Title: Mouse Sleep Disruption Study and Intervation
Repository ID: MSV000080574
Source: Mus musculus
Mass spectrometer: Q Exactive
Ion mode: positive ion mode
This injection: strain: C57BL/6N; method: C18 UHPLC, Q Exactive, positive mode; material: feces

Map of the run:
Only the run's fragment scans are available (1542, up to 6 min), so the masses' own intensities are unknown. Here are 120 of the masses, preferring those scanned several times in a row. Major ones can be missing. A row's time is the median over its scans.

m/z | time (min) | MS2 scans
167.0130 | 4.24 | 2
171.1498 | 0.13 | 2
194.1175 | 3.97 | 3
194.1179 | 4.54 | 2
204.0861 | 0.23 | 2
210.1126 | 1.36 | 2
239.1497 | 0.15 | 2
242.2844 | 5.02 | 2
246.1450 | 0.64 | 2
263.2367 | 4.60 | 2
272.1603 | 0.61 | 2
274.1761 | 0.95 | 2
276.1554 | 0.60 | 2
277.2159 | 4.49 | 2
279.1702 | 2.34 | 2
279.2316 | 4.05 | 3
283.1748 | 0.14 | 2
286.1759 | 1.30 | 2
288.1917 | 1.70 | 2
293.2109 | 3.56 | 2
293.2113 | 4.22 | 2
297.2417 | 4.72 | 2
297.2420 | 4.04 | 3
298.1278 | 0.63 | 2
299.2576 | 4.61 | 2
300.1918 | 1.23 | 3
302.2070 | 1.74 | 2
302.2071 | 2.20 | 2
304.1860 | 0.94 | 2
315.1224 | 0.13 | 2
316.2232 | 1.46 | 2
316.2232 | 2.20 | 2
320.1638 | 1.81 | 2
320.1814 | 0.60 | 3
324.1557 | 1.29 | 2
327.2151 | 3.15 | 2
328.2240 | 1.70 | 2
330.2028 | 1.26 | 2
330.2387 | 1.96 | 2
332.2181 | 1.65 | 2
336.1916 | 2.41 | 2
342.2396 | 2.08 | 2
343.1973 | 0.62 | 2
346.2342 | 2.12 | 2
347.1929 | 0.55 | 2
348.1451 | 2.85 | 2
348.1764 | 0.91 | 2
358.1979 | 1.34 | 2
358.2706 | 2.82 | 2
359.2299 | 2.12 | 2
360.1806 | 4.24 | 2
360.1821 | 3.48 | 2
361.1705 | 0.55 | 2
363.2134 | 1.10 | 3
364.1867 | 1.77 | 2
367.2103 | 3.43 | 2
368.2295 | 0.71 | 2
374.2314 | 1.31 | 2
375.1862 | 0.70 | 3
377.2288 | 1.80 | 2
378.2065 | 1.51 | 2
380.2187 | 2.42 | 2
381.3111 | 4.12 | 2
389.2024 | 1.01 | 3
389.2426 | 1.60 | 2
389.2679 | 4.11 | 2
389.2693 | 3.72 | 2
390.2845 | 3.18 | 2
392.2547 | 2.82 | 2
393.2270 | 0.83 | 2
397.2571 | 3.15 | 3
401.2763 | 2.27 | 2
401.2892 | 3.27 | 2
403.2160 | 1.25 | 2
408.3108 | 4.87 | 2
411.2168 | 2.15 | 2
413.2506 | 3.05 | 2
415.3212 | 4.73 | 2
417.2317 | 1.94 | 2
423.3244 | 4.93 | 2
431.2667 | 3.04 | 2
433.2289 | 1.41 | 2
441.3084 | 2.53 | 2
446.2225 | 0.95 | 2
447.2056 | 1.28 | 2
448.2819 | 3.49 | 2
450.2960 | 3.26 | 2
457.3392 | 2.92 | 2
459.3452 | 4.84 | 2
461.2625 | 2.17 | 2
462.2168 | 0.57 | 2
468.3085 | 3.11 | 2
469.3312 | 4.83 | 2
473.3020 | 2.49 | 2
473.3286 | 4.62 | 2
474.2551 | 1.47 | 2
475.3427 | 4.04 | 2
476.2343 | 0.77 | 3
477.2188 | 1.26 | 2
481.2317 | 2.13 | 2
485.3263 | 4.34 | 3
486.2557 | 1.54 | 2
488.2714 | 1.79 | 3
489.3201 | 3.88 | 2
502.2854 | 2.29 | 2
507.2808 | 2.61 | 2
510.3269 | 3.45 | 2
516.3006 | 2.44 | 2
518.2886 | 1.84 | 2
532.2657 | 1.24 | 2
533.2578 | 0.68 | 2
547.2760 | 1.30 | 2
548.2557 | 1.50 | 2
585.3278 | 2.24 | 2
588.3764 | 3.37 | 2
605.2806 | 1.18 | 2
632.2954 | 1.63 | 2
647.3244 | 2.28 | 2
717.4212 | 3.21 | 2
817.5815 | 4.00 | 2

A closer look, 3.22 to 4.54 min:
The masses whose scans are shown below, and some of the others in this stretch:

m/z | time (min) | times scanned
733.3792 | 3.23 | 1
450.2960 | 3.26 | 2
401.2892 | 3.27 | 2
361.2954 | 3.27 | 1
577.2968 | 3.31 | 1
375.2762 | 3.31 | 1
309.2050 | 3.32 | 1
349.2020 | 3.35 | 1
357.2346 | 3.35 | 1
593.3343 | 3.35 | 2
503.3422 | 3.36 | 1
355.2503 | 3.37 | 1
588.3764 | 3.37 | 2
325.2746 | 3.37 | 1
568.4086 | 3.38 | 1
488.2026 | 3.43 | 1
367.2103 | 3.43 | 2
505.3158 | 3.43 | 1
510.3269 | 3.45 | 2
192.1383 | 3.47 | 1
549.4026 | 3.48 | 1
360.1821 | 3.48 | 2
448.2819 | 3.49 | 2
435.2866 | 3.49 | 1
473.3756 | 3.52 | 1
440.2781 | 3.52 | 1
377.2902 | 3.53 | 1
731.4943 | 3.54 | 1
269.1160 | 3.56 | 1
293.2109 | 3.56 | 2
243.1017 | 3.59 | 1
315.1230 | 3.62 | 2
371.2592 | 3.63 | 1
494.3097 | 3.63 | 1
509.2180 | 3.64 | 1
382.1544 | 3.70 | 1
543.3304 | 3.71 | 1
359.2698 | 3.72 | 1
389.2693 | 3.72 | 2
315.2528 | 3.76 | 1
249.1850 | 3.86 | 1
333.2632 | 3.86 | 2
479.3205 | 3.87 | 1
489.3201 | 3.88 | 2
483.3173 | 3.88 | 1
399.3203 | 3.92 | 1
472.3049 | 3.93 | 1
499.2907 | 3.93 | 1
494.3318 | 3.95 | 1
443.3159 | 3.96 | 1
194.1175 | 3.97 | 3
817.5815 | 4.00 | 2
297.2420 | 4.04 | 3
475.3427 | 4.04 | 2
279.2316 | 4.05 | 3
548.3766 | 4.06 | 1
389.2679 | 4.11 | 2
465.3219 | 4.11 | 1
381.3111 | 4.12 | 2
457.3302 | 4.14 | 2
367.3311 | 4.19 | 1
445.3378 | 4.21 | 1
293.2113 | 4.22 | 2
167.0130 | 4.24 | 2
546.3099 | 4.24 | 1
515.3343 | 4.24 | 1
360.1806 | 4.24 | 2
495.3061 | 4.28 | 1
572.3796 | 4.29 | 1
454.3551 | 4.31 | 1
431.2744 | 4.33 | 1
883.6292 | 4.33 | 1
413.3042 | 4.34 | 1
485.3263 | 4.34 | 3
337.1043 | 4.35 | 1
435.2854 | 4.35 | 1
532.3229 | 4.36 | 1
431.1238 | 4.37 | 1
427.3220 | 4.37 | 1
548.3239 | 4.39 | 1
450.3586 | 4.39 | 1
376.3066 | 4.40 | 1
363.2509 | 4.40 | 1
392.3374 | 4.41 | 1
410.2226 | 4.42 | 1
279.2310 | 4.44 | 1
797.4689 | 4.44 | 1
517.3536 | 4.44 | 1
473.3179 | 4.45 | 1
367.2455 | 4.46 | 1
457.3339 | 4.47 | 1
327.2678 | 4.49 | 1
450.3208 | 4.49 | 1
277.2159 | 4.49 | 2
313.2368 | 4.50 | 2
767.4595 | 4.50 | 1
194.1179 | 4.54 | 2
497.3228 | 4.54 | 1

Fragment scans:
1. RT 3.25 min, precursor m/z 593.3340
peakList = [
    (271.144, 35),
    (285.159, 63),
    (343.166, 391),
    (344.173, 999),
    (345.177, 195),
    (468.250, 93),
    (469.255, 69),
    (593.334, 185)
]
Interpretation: Likely formula C33H44N4O6 ([M+H]+, ion C33H45N4O6+). Likely class: Tetrapyrroles and derivatives.
Candidates for C33H44N4O6 [M+H]+, with the chance of each:
0.16 CCC1=C(C)C(Cc2[nH]c(C=C3N=C(CC4NC(=O)C(C)C4CC)C(C)=C3CCC(=O)O)c(CCC(=O)O)c2C)NC1=O (in silico)
0.84 not listed
Assigned peaks:
285.159: C17H21N2O2+
343.166: C19H23N2O4+
344.173: C19H24N2O4+•
468.250: C26H34N3O5+
593.334: C33H45N4O6+ (precursor)

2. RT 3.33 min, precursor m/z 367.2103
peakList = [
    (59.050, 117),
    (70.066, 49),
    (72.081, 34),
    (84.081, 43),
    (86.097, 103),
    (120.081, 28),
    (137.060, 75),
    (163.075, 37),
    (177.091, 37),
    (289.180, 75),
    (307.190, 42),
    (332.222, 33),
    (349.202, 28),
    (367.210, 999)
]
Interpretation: Neutral losses: C2H4O2 to 307.190. Small ions: 86.097 C5H12N+, 84.081 C5H10N+, 72.081 C4H10N+, 70.066 C4H8N+, 59.050 C3H7O+. Commonly read as 86.097 (leucine or isoleucine immonium), 84.081 (lysine or pipecolate immonium), 70.066 (proline immonium), though other structures fit. Formula: undetermined. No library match.

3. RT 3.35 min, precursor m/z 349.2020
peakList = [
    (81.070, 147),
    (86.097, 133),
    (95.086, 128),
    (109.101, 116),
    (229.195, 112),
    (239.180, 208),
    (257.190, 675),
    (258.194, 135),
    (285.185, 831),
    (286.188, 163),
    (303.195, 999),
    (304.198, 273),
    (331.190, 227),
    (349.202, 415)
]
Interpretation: Neutral losses: H2O to 331.190. Small ions: 109.101 C8H13+, 95.086 C7H11+, 86.097 C5H12N+, 81.070 C6H9+. Formula: undetermined. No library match.

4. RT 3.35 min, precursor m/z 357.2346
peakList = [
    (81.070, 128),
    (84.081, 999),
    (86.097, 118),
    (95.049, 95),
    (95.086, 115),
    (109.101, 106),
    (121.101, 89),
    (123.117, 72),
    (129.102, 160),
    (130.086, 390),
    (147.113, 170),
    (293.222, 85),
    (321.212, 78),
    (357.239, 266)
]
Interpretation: Small ions: 147.113 C6H15N2O2+, 123.117 C9H15+, 121.101 C9H13+, 109.101 C8H13+, 95.086 C7H11+, 95.049 C6H7O+, 86.097 C5H12N+, 84.081 C5H10N+, 81.070 C6H9+. Commonly read as 84.081 (lysine or pipecolate immonium), though other structures fit. Formula: undetermined. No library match.

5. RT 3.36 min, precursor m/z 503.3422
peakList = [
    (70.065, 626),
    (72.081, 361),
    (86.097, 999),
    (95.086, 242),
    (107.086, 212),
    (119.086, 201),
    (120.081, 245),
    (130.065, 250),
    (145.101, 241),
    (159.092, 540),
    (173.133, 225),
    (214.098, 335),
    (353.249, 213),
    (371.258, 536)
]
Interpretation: Small ions: 173.133 C13H17+, 159.092 C10H11N2+, 145.101 C11H13+, 130.065 C9H8N+, 119.086 C9H11+, 107.086 C8H11+, 95.086 C7H11+, 86.097 C5H12N+, 72.081 C4H10N+, 70.065 C4H8N+. Commonly read as 159.092 (tryptophan immonium), 130.065 (indole methylene), 86.097 (leucine or isoleucine immonium), though other structures fit. Formula: undetermined. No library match.

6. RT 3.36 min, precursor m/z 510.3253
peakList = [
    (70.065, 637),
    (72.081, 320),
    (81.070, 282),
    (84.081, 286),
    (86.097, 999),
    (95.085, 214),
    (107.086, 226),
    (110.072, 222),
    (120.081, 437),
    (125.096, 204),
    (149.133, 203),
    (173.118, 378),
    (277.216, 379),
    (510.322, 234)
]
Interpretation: Best ion formula, uncertain: C24H48NO10+. This scan alone may not settle the call.
Assigned peaks:
81.070: C6H9+
95.085: C7H11+
107.086: C8H11+
125.096: C8H13O+
149.133: C11H17+
173.118: C9H17O3+
277.216: C18H29O2+
510.322: C24H48NO10+ (precursor)

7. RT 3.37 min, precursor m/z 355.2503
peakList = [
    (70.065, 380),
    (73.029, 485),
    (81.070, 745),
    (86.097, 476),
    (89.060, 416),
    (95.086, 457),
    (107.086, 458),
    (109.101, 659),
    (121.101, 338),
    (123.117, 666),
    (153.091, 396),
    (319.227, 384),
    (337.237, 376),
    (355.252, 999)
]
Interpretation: Small ions: 123.117 C9H15+, 121.101 C9H13+, 109.101 C8H13+, 107.086 C8H11+, 95.086 C7H11+, 89.060 C4H9O2+, 86.097 C5H12N+, 81.070 C6H9+, 73.029 C3H5O2+, 70.065 C4H8N+. Commonly read as 89.060 (polyethylene glycol unit), 86.097 (leucine or isoleucine immonium), 70.065 (proline immonium), though other structures fit. Formula: undetermined. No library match.

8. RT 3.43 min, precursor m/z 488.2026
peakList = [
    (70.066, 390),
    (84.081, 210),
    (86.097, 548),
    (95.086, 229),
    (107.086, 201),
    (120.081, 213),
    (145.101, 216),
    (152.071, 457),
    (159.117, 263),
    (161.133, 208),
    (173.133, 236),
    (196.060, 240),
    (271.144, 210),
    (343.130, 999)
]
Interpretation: Small ions: 173.133 C13H17+, 161.133 C12H17+, 159.117 C12H15+, 152.071 C8H10NO2+, 145.101 C11H13+, 107.086 C8H11+, 95.086 C7H11+, 86.097 C5H12N+, 84.081 C5H10N+, 70.066 C4H8N+. Commonly read as 86.097 (leucine or isoleucine immonium), 84.081 (lysine or pipecolate immonium), 70.066 (proline immonium), though other structures fit. Tentative formulas, best first: C24H30N3O8+ 0.15. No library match.

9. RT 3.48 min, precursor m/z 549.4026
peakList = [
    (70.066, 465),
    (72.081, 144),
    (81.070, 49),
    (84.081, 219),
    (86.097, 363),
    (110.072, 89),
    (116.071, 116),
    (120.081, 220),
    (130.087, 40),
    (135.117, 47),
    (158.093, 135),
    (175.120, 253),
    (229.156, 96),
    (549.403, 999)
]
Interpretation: Best ion formula, uncertain: C30H53N4O5+.
Candidates for C30H52N4O5 [M+H]+, with the chance of each:
0.07 Arg-HDCA, CC(CCC(=O)NC(CCCNC(=N)N)C(=O)O)C1CCC2C3CC(O)C4CC(O)CCC4(C)C3CCC12C (in silico)
0.06 Arg-DCA, CC(CCC(=O)NC(CCCNC(=N)N)C(=O)O)C1CCC2C3CCC4CC(O)CCC4(C)C3CC(O)C12C
0.87 not listed
Assigned peaks:
70.066: C4H8N+
72.081: C4H10N+
81.070: C6H9+
84.081: C5H10N+
86.097: C5H12N+
110.072: C5H8N3+
116.071: C5H10NO2+
130.087: C6H12NO2+
135.117: C10H15+
158.093: C6H12N3O2+
175.120: C6H15N4O2+
229.156: C11H21N2O3+
549.403: C30H53N4O5+ (precursor)

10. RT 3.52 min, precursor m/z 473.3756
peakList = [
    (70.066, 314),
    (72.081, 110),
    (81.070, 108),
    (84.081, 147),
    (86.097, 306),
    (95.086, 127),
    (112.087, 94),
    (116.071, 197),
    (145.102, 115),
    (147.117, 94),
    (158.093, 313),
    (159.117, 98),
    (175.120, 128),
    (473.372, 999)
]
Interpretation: Small ions: 159.117 C12H15+, 147.117 C11H15+, 145.102 C11H13+, 116.071 C5H10NO2+, 95.086 C7H11+, 86.097 C5H12N+, 84.081 C5H10N+, 81.070 C6H9+, 72.081 C4H10N+, 70.066 C4H8N+. Commonly read as 86.097 (leucine or isoleucine immonium), 84.081 (lysine or pipecolate immonium), 70.066 (proline immonium), though other structures fit. Formula: undetermined. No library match.

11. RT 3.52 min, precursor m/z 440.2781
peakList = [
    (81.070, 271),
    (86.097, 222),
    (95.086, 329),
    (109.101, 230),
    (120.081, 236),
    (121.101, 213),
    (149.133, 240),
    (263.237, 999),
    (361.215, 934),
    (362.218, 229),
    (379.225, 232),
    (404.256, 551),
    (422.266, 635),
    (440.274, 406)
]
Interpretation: Best ion formula, uncertain: C20H43NO7P+.
Assigned peaks:
81.070: C6H9+
86.097: C5H12N+
95.086: C7H11+
109.101: C8H13+
121.101: C9H13+
149.133: C11H17+
263.237: C18H31O+
361.215: C18H34O5P+
379.225: C18H36O6P+
404.256: C20H39NO5P+
422.266: C20H41NO6P+
440.274: C20H43NO7P+ (precursor)

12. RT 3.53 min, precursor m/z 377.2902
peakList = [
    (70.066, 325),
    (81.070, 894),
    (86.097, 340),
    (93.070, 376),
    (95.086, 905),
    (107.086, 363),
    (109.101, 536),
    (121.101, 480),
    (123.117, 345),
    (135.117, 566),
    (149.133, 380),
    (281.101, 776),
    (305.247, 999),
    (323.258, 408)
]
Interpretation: Neutral losses: 3 H2O to 323.258. Small ions: 149.133 C11H17+, 135.117 C10H15+, 123.117 C9H15+, 121.101 C9H13+, 109.101 C8H13+, 107.086 C8H11+, 95.086 C7H11+, 93.070 C7H9+, 86.097 C5H12N+, 81.070 C6H9+, 70.066 C4H8N+. Commonly read as 86.097 (leucine or isoleucine immonium), 70.066 (proline immonium), though other structures fit. Formula: undetermined. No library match.

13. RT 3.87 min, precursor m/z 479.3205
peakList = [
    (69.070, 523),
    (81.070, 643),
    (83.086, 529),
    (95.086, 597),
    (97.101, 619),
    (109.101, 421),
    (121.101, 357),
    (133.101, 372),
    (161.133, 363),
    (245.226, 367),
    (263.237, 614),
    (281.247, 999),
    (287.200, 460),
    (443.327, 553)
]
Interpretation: Small ions: 161.133 C12H17+, 133.101 C10H13+, 121.101 C9H13+, 109.101 C8H13+, 97.101 C7H13+, 95.086 C7H11+, 83.086 C6H11+, 81.070 C6H9+, 69.070 C5H9+. Formula: undetermined. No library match.

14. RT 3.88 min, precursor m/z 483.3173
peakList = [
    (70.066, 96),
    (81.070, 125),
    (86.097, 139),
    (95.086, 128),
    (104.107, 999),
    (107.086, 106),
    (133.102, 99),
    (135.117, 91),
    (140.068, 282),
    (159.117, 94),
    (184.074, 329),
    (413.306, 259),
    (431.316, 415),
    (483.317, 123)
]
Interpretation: Small ions: 159.117 C12H15+, 135.117 C10H15+, 133.102 C10H13+, 107.086 C8H11+, 104.107 C5H14NO+, 95.086 C7H11+, 86.097 C5H12N+, 81.070 C6H9+, 70.066 C4H8N+. Commonly read as 104.107 (choline), though other structures fit. Formula: undetermined. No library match.

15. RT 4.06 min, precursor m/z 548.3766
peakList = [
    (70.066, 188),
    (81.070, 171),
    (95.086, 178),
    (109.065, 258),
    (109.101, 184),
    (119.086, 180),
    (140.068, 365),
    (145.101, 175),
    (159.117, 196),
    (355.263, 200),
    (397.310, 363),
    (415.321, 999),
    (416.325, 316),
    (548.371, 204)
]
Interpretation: Small ions: 159.117 C12H15+, 145.101 C11H13+, 119.086 C9H11+, 109.101 C8H13+, 109.065 C7H9O+, 95.086 C7H11+, 81.070 C6H9+, 70.066 C4H8N+. Commonly read as 70.066 (proline immonium), though other structures fit. Formula: undetermined. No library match.

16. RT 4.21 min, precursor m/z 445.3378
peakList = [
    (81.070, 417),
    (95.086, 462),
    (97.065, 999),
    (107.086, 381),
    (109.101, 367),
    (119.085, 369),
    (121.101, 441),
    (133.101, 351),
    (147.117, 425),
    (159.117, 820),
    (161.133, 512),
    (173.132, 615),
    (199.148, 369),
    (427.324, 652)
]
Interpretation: Small ions: 173.132 C13H17+, 161.133 C12H17+, 159.117 C12H15+, 147.117 C11H15+, 133.101 C10H13+, 121.101 C9H13+, 119.085 C9H11+, 109.101 C8H13+, 107.086 C8H11+, 97.065 C6H9O+, 95.086 C7H11+, 81.070 C6H9+. Formula: undetermined. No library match.

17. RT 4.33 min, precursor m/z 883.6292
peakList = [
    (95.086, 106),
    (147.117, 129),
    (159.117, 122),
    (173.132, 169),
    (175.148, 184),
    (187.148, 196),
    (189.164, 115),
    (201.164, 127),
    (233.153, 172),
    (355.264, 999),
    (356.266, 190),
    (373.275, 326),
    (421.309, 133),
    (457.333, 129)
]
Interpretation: Tentatively the lipid CAR 17:2;O2 (C24H43NO6, [2M+H]+). This ion alone may not settle the call.
Assigned peaks:
95.086: C7H11+
147.117: C11H15+
159.117: C12H15+
173.132: C13H17+
175.148: C13H19+
187.148: C14H19+
189.164: C14H21+
201.164: C15H21+
233.153: C15H21O2+
355.264: C24H35O2+
373.275: C24H37O3+
421.309: C29H41O2+
457.333: C29H45O4+

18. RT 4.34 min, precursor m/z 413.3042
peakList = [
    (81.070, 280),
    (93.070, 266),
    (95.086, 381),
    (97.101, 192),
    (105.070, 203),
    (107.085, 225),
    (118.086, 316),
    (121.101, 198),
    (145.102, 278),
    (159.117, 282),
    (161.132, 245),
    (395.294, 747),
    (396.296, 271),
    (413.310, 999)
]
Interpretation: Neutral losses: H2O to 395.294. Small ions: 161.132 C12H17+, 159.117 C12H15+, 145.102 C11H13+, 121.101 C9H13+, 118.086 C5H12NO2+, 107.085 C8H11+, 105.070 C8H9+, 97.101 C7H13+, 95.086 C7H11+, 93.070 C7H9+, 81.070 C6H9+. Formula: undetermined. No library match.

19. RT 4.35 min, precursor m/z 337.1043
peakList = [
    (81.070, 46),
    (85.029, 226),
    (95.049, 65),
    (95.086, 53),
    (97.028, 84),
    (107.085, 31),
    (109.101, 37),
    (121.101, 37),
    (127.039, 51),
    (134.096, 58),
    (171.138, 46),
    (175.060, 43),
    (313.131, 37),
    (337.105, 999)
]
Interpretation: Best ion formula, uncertain: C18H18NaO5+. This scan alone may not settle the call.
Assigned peaks:
81.070: C6H9+
85.029: C4H5O2+
95.049: C6H7O+
95.086: C7H11+
97.028: C5H5O2+
107.085: C8H11+
109.101: C8H13+
121.101: C9H13+
127.039: C6H7O3+
175.060: C7H11O5+
337.105: C18H18NaO5+ (precursor)

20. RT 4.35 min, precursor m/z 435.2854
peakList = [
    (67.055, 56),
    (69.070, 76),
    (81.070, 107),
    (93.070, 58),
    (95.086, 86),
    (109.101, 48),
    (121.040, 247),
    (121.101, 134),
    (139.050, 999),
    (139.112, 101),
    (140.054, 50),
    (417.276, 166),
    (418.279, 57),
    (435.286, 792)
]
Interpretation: Likely formula C24H38N2O5 ([M+H]+, ion C24H39N2O5+).
Assigned peaks:
67.055: C5H7+
69.070: C5H9+
81.070: C6H9+
93.070: C7H9+
95.086: C7H11+
109.101: C8H13+
121.040: C6H5N2O+
121.101: C9H13+
139.050: C6H7N2O2+
139.112: C9H15O+
417.276: C24H37N2O4+
435.286: C24H39N2O5+ (precursor)

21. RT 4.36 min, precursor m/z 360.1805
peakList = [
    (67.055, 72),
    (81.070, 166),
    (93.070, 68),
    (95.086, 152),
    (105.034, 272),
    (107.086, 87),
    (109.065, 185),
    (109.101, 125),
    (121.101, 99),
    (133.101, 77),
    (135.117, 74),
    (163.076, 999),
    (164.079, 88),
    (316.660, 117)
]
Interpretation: [M+NH4]+ of C20H22O5; best candidate, uncertain: Di(propylene glycol) dibenzoate, CC(COCC(C)OC(=O)c1ccccc1)OC(=O)c1ccccc1.
Candidates for C20H22O5 [M+NH4]+, with the chance of each:
0.55 Di(propylene glycol) dibenzoate, CC(COCC(C)OC(=O)c1ccccc1)OC(=O)c1ccccc1
0.21 2-(2-benzoyloxypropoxy)propyl benzoate, CC(COC(=O)c1ccccc1)OCC(C)OC(=O)c1ccccc1
0.07 2-(1-benzoyloxypropan-2-yloxy)propyl benzoate, CC(COC(=O)c1ccccc1)OC(C)COC(=O)c1ccccc1
0.06 3-(3-benzoyloxypropoxy)propyl benzoate, O=C(OCCCOCCCOC(=O)c1ccccc1)c1ccccc1
0.11 not listed
Assigned peaks:
67.055: C5H7+
81.070: C6H9+
93.070: C7H9+
95.086: C7H11+
105.034: C7H5O+
107.086: C8H11+
109.065: C7H9O+
109.101: C8H13+
121.101: C9H13+
133.101: C10H13+
135.117: C10H15+
163.076: C10H11O2+

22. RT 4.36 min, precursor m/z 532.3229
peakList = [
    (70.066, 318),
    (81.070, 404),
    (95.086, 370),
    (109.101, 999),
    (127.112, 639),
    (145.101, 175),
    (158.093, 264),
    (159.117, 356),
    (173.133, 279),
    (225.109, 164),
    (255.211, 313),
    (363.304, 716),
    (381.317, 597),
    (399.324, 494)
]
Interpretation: Small ions: 173.133 C13H17+, 159.117 C12H15+, 145.101 C11H13+, 127.112 C8H15O+, 109.101 C8H13+, 95.086 C7H11+, 81.070 C6H9+, 70.066 C4H8N+. Commonly read as 70.066 (proline immonium), though other structures fit. Tentative formulas, best first: C28H47NNaO7+ 0.12. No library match.

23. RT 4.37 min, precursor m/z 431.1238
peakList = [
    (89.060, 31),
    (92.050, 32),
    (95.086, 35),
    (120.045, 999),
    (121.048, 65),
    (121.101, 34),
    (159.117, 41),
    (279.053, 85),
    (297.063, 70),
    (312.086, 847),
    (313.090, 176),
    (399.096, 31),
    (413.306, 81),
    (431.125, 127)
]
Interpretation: Tentative formulas, best first: C16H23N4O8S+ 0.14. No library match.

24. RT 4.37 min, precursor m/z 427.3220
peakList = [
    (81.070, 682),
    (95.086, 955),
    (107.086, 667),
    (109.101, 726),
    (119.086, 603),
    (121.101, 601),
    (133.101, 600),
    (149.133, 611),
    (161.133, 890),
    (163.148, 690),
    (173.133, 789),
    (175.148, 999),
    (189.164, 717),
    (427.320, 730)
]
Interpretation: Small ions: 173.133 C13H17+, 163.148 C12H19+, 161.133 C12H17+, 149.133 C11H17+, 133.101 C10H13+, 121.101 C9H13+, 119.086 C9H11+, 109.101 C8H13+, 107.086 C8H11+, 95.086 C7H11+, 81.070 C6H9+. Formula: undetermined. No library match.

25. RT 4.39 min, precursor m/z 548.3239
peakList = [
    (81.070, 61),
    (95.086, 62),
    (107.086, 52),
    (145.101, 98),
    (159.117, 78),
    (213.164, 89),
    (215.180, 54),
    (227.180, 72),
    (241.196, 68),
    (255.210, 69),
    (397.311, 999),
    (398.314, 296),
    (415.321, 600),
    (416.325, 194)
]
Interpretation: Likely formula C27H46O8S ([M+NH4]+, ion C27H50NO8S+).

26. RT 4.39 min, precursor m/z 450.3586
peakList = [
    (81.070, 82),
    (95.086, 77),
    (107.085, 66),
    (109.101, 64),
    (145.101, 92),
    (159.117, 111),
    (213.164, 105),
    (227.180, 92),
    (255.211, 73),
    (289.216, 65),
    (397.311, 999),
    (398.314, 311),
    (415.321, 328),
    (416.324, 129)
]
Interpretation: Likely formula C27H44O4 ([M+NH4]+, ion C27H48NO4+).
Candidates for C27H44O4 [M+NH4]+, with the chance of each:
0.17 3beta,7alpha-Dihydroxy-5-cholestenoate, CC(CCCC(C)C1CCC2C3C(O)C=C4CC(O)CCC4(C)C3CCC12C)C(=O)O
0.03 CC(CCCC(C)C1CCC2C3=CCC4CC(O)CCC4(C)C3CC(O)C21C)C(=O)O (in silico)
0.80 not listed
Assigned peaks:
81.070: C6H9+
95.086: C7H11+
107.085: C8H11+
109.101: C8H13+
145.101: C11H13+
159.117: C12H15+
213.164: C16H21+
227.180: C17H23+
289.216: C19H29O2+
397.311: C27H41O2+
415.321: C27H43O3+

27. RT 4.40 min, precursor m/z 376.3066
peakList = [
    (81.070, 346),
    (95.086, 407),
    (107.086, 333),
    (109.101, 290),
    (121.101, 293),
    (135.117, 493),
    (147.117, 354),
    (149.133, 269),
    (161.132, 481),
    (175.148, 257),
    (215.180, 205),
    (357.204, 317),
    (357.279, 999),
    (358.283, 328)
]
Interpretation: Best ion formula, uncertain: C20H42NO5+. This ion alone may not settle the call.
Assigned peaks:
81.070: C6H9+
95.086: C7H11+
107.086: C8H11+
109.101: C8H13+
121.101: C9H13+
135.117: C10H15+
147.117: C11H15+
149.133: C11H17+
161.132: C12H17+
175.148: C13H19+

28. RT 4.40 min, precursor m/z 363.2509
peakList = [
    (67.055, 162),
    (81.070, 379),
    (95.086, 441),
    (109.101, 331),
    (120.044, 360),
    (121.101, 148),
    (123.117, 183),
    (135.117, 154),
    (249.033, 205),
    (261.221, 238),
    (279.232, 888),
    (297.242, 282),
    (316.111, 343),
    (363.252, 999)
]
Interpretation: Small ions: 135.117 C10H15+, 123.117 C9H15+, 121.101 C9H13+, 109.101 C8H13+, 95.086 C7H11+, 81.070 C6H9+, 67.055 C5H7+. Formula: undetermined. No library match.

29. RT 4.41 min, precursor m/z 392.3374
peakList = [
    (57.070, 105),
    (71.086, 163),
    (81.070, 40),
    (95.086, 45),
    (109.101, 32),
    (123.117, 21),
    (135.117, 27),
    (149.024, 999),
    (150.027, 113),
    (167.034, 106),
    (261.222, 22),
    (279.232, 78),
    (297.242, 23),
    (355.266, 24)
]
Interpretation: Small ions: 71.086 C5H11+, 57.070 C4H9+. Formula: undetermined. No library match.

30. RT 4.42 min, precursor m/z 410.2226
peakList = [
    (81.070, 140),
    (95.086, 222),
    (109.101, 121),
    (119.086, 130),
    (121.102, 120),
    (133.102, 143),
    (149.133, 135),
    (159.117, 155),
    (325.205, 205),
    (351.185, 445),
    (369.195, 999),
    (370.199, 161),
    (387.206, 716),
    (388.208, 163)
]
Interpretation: Small ions: 159.117 C12H15+, 149.133 C11H17+, 133.102 C10H13+, 121.102 C9H13+, 119.086 C9H11+, 109.101 C8H13+, 95.086 C7H11+, 81.070 C6H9+. Formula: undetermined. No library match.

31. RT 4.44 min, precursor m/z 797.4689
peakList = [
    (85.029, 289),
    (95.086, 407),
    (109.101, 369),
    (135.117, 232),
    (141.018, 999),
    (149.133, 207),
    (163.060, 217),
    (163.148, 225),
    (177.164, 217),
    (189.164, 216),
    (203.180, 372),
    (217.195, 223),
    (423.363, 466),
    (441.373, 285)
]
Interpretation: Tentatively Soyasaponin III, CC1(C)CC(O)C2(C)CCC3(C)C(=CCC4C5(C)CCC(OC6OC(C(=O)O)C(O)C(O)C6OC6OC(CO)C(O)C(O)C6O)C(C)(CO)C5CCC43C)C2C1 or a related isomer (C42H68O14, [M+H]+).
Candidates for C42H68O14 [M+H]+, with the chance of each:
0.29 Soyasaponin III, CC1(C)CC(O)C2(C)CCC3(C)C(=CCC4C5(C)CCC(OC6OC(C(=O)O)C(O)C(O)C6OC6OC(CO)C(O)C(O)C6O)C(C)(CO)C5CCC43C)C2C1
0.71 not listed
Assigned peaks:
85.029: C4H5O2+
95.086: C7H11+
109.101: C8H13+
135.117: C10H15+
141.018: C6H5O4+
149.133: C11H17+
163.060: C6H11O5+
163.148: C12H19+
177.164: C13H21+
189.164: C14H21+
203.180: C15H23+
217.195: C16H25+
423.363: C30H47O+
441.373: C30H49O2+

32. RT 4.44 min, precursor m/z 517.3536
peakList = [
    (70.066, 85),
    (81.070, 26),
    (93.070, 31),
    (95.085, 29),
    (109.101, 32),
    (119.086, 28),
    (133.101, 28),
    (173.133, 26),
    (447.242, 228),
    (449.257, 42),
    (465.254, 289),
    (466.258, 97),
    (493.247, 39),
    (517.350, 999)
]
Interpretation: Small ions: 173.133 C13H17+, 133.101 C10H13+, 119.086 C9H11+, 109.101 C8H13+, 95.085 C7H11+, 93.070 C7H9+, 81.070 C6H9+, 70.066 C4H8N+. Commonly read as 70.066 (proline immonium), though other structures fit. Formula: undetermined. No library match.

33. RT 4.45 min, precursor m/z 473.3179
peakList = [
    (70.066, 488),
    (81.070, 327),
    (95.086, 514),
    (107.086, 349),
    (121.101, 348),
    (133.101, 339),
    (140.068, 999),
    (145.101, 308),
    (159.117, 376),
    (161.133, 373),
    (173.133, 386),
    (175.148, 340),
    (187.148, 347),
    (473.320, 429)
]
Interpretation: Small ions: 173.133 C13H17+, 161.133 C12H17+, 159.117 C12H15+, 145.101 C11H13+, 133.101 C10H13+, 121.101 C9H13+, 107.086 C8H11+, 95.086 C7H11+, 81.070 C6H9+, 70.066 C4H8N+. Commonly read as 70.066 (proline immonium), though other structures fit. Formula: undetermined. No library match.

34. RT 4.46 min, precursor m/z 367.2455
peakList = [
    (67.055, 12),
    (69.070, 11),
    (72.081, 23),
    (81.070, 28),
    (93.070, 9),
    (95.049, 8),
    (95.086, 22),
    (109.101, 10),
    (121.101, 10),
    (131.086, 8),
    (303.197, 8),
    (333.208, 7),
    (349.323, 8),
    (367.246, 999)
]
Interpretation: Small ions: 131.086 C10H11+, 121.101 C9H13+, 109.101 C8H13+, 95.086 C7H11+, 95.049 C6H7O+, 93.070 C7H9+, 81.070 C6H9+, 72.081 C4H10N+, 69.070 C5H9+, 67.055 C5H7+. Formula: undetermined. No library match.

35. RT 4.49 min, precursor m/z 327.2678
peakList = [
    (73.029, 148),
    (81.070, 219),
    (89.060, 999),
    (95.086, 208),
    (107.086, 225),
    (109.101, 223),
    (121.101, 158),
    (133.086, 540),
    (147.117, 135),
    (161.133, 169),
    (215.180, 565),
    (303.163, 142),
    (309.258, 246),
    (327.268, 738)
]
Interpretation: Best ion formula, uncertain: C23H35O+.
Candidates, with the chance of each:
0.06 CC(CC=O)C1CCC2C3CCC4CC(O)CCC4(C)C3CC(O)C12C as [M+H-2H2O]+ (in silico)
0.04 C=C=CC(O)C1CCC2C3CCC4CC(O)CCC4(C)C3CCC12C as [M+H-H2O]+
0.04 C=C1C=CCC23CCC4C(CCC5CC(O)CCC54C)C2CCC13 as [M+H]+
0.86 not listed
Assigned peaks:
81.070: C6H9+
95.086: C7H11+
107.086: C8H11+
109.101: C8H13+
121.101: C9H13+
147.117: C11H15+
161.133: C12H17+
215.180: C16H23+
309.258: C23H33+
327.268: C23H35O+ (precursor)

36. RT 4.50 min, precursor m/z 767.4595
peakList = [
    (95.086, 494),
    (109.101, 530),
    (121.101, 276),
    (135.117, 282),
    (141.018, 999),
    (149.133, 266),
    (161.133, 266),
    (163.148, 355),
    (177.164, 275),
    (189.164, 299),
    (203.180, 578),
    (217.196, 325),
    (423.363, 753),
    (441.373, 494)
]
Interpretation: Likely Soyasaponin IV, CC1(C)CC(O)C2(C)CCC3(C)C(=CCC4C5(C)CCC(OC6OC(C(=O)O)C(O)C(O)C6OC6OCC(O)C(O)C6O)C(C)(CO)C5CCC43C)C2C1 or a close isomer (C41H66O13, [M+H]+).
Candidates for C41H66O13 [M+H]+, with the chance of each:
0.18 Soyasaponin IV, CC1(C)CC(O)C2(C)CCC3(C)C(=CCC4C5(C)CCC(OC6OC(C(=O)O)C(O)C(O)C6OC6OCC(O)C(O)C6O)C(C)(CO)C5CCC43C)C2C1
0.82 not listed
Assigned peaks:
95.086: C7H11+
109.101: C8H13+
121.101: C9H13+
135.117: C10H15+
141.018: C6H5O4+
149.133: C11H17+
161.133: C12H17+
163.148: C12H19+
177.164: C13H21+
189.164: C14H21+
203.180: C15H23+
217.196: C16H25+
423.363: C30H47O+
441.373: C30H49O2+

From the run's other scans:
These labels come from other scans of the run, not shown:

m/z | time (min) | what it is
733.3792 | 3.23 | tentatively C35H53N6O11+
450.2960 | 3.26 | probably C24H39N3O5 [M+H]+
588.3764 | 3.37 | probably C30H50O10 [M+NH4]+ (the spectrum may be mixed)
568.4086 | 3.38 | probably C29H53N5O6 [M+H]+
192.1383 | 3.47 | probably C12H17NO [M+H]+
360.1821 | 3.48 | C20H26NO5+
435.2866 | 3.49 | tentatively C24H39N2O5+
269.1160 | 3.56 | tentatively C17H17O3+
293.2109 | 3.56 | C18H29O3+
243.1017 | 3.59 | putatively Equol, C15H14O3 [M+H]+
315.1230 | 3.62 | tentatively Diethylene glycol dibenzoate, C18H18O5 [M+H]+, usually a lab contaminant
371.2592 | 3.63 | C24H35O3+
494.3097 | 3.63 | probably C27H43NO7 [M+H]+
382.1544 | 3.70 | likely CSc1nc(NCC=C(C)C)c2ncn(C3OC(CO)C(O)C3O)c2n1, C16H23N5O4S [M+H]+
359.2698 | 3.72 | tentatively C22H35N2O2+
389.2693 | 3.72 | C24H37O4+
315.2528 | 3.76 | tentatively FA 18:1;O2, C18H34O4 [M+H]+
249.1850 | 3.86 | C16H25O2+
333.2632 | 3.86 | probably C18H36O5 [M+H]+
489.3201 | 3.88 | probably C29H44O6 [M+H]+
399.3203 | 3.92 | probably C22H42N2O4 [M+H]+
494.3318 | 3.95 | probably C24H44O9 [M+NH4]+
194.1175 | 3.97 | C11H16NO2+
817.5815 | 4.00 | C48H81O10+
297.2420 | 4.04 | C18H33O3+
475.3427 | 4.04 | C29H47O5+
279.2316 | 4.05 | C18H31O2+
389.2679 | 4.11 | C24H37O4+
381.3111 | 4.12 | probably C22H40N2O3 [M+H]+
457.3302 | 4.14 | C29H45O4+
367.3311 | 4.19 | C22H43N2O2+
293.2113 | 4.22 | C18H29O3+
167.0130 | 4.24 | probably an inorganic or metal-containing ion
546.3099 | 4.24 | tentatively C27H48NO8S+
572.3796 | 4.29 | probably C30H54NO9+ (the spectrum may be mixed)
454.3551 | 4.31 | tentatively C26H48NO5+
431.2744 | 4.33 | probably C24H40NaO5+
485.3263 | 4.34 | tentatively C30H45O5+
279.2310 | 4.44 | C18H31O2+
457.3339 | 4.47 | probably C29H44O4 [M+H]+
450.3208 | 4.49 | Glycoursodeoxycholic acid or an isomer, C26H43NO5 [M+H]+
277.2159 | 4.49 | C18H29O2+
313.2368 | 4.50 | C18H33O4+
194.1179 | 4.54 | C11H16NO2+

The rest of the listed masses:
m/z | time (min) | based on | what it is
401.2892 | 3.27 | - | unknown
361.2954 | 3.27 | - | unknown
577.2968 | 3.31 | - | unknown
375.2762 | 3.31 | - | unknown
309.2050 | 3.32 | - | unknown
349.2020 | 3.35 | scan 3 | unknown
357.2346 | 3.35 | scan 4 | unknown
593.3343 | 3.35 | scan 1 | probably C33H44N4O6 [M+H]+
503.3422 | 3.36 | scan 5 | unknown
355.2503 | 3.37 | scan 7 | unknown
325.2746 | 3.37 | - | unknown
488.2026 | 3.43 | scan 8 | unknown
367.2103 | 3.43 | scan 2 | unknown
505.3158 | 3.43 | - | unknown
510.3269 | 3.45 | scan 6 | tentatively C24H48NO10+
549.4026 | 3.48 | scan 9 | tentatively C30H53N4O5+
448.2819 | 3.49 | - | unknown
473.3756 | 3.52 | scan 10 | unknown
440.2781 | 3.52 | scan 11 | tentatively C20H43NO7P+
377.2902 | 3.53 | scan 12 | unknown
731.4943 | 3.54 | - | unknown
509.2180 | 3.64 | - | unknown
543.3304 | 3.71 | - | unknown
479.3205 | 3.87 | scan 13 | unknown
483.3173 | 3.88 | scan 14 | unknown
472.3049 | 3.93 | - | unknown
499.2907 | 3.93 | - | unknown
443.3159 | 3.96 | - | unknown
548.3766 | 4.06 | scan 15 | unknown
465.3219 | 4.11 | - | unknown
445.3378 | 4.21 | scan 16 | unknown
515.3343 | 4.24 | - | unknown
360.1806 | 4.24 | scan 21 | tentatively Di(propylene glycol) dibenzoate, C20H22O5 [M+NH4]+, usually a lab contaminant
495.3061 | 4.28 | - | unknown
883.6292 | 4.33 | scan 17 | tentatively CAR 17:2;O2, C24H43NO6 [2M+H]+
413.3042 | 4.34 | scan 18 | unknown
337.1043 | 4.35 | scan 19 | tentatively C18H18NaO5+
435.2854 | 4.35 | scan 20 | probably C24H38N2O5 [M+H]+
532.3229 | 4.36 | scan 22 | unknown
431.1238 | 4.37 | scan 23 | unknown
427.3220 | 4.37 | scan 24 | unknown
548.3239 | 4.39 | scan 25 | probably C27H46O8S [M+NH4]+
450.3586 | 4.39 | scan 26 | probably C27H44O4 [M+NH4]+
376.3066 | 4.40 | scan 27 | tentatively C20H42NO5+
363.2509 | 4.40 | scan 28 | unknown
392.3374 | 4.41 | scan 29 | unknown
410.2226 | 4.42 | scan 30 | unknown
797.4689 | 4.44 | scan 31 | tentatively Soyasaponin III or an isomer, C42H68O14 [M+H]+
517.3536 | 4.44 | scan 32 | unknown
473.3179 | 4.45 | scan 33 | unknown
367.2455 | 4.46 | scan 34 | unknown
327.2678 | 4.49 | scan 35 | tentatively C23H35O+
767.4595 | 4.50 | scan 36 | likely Soyasaponin IV or an isomer, C41H66O13 [M+H]+
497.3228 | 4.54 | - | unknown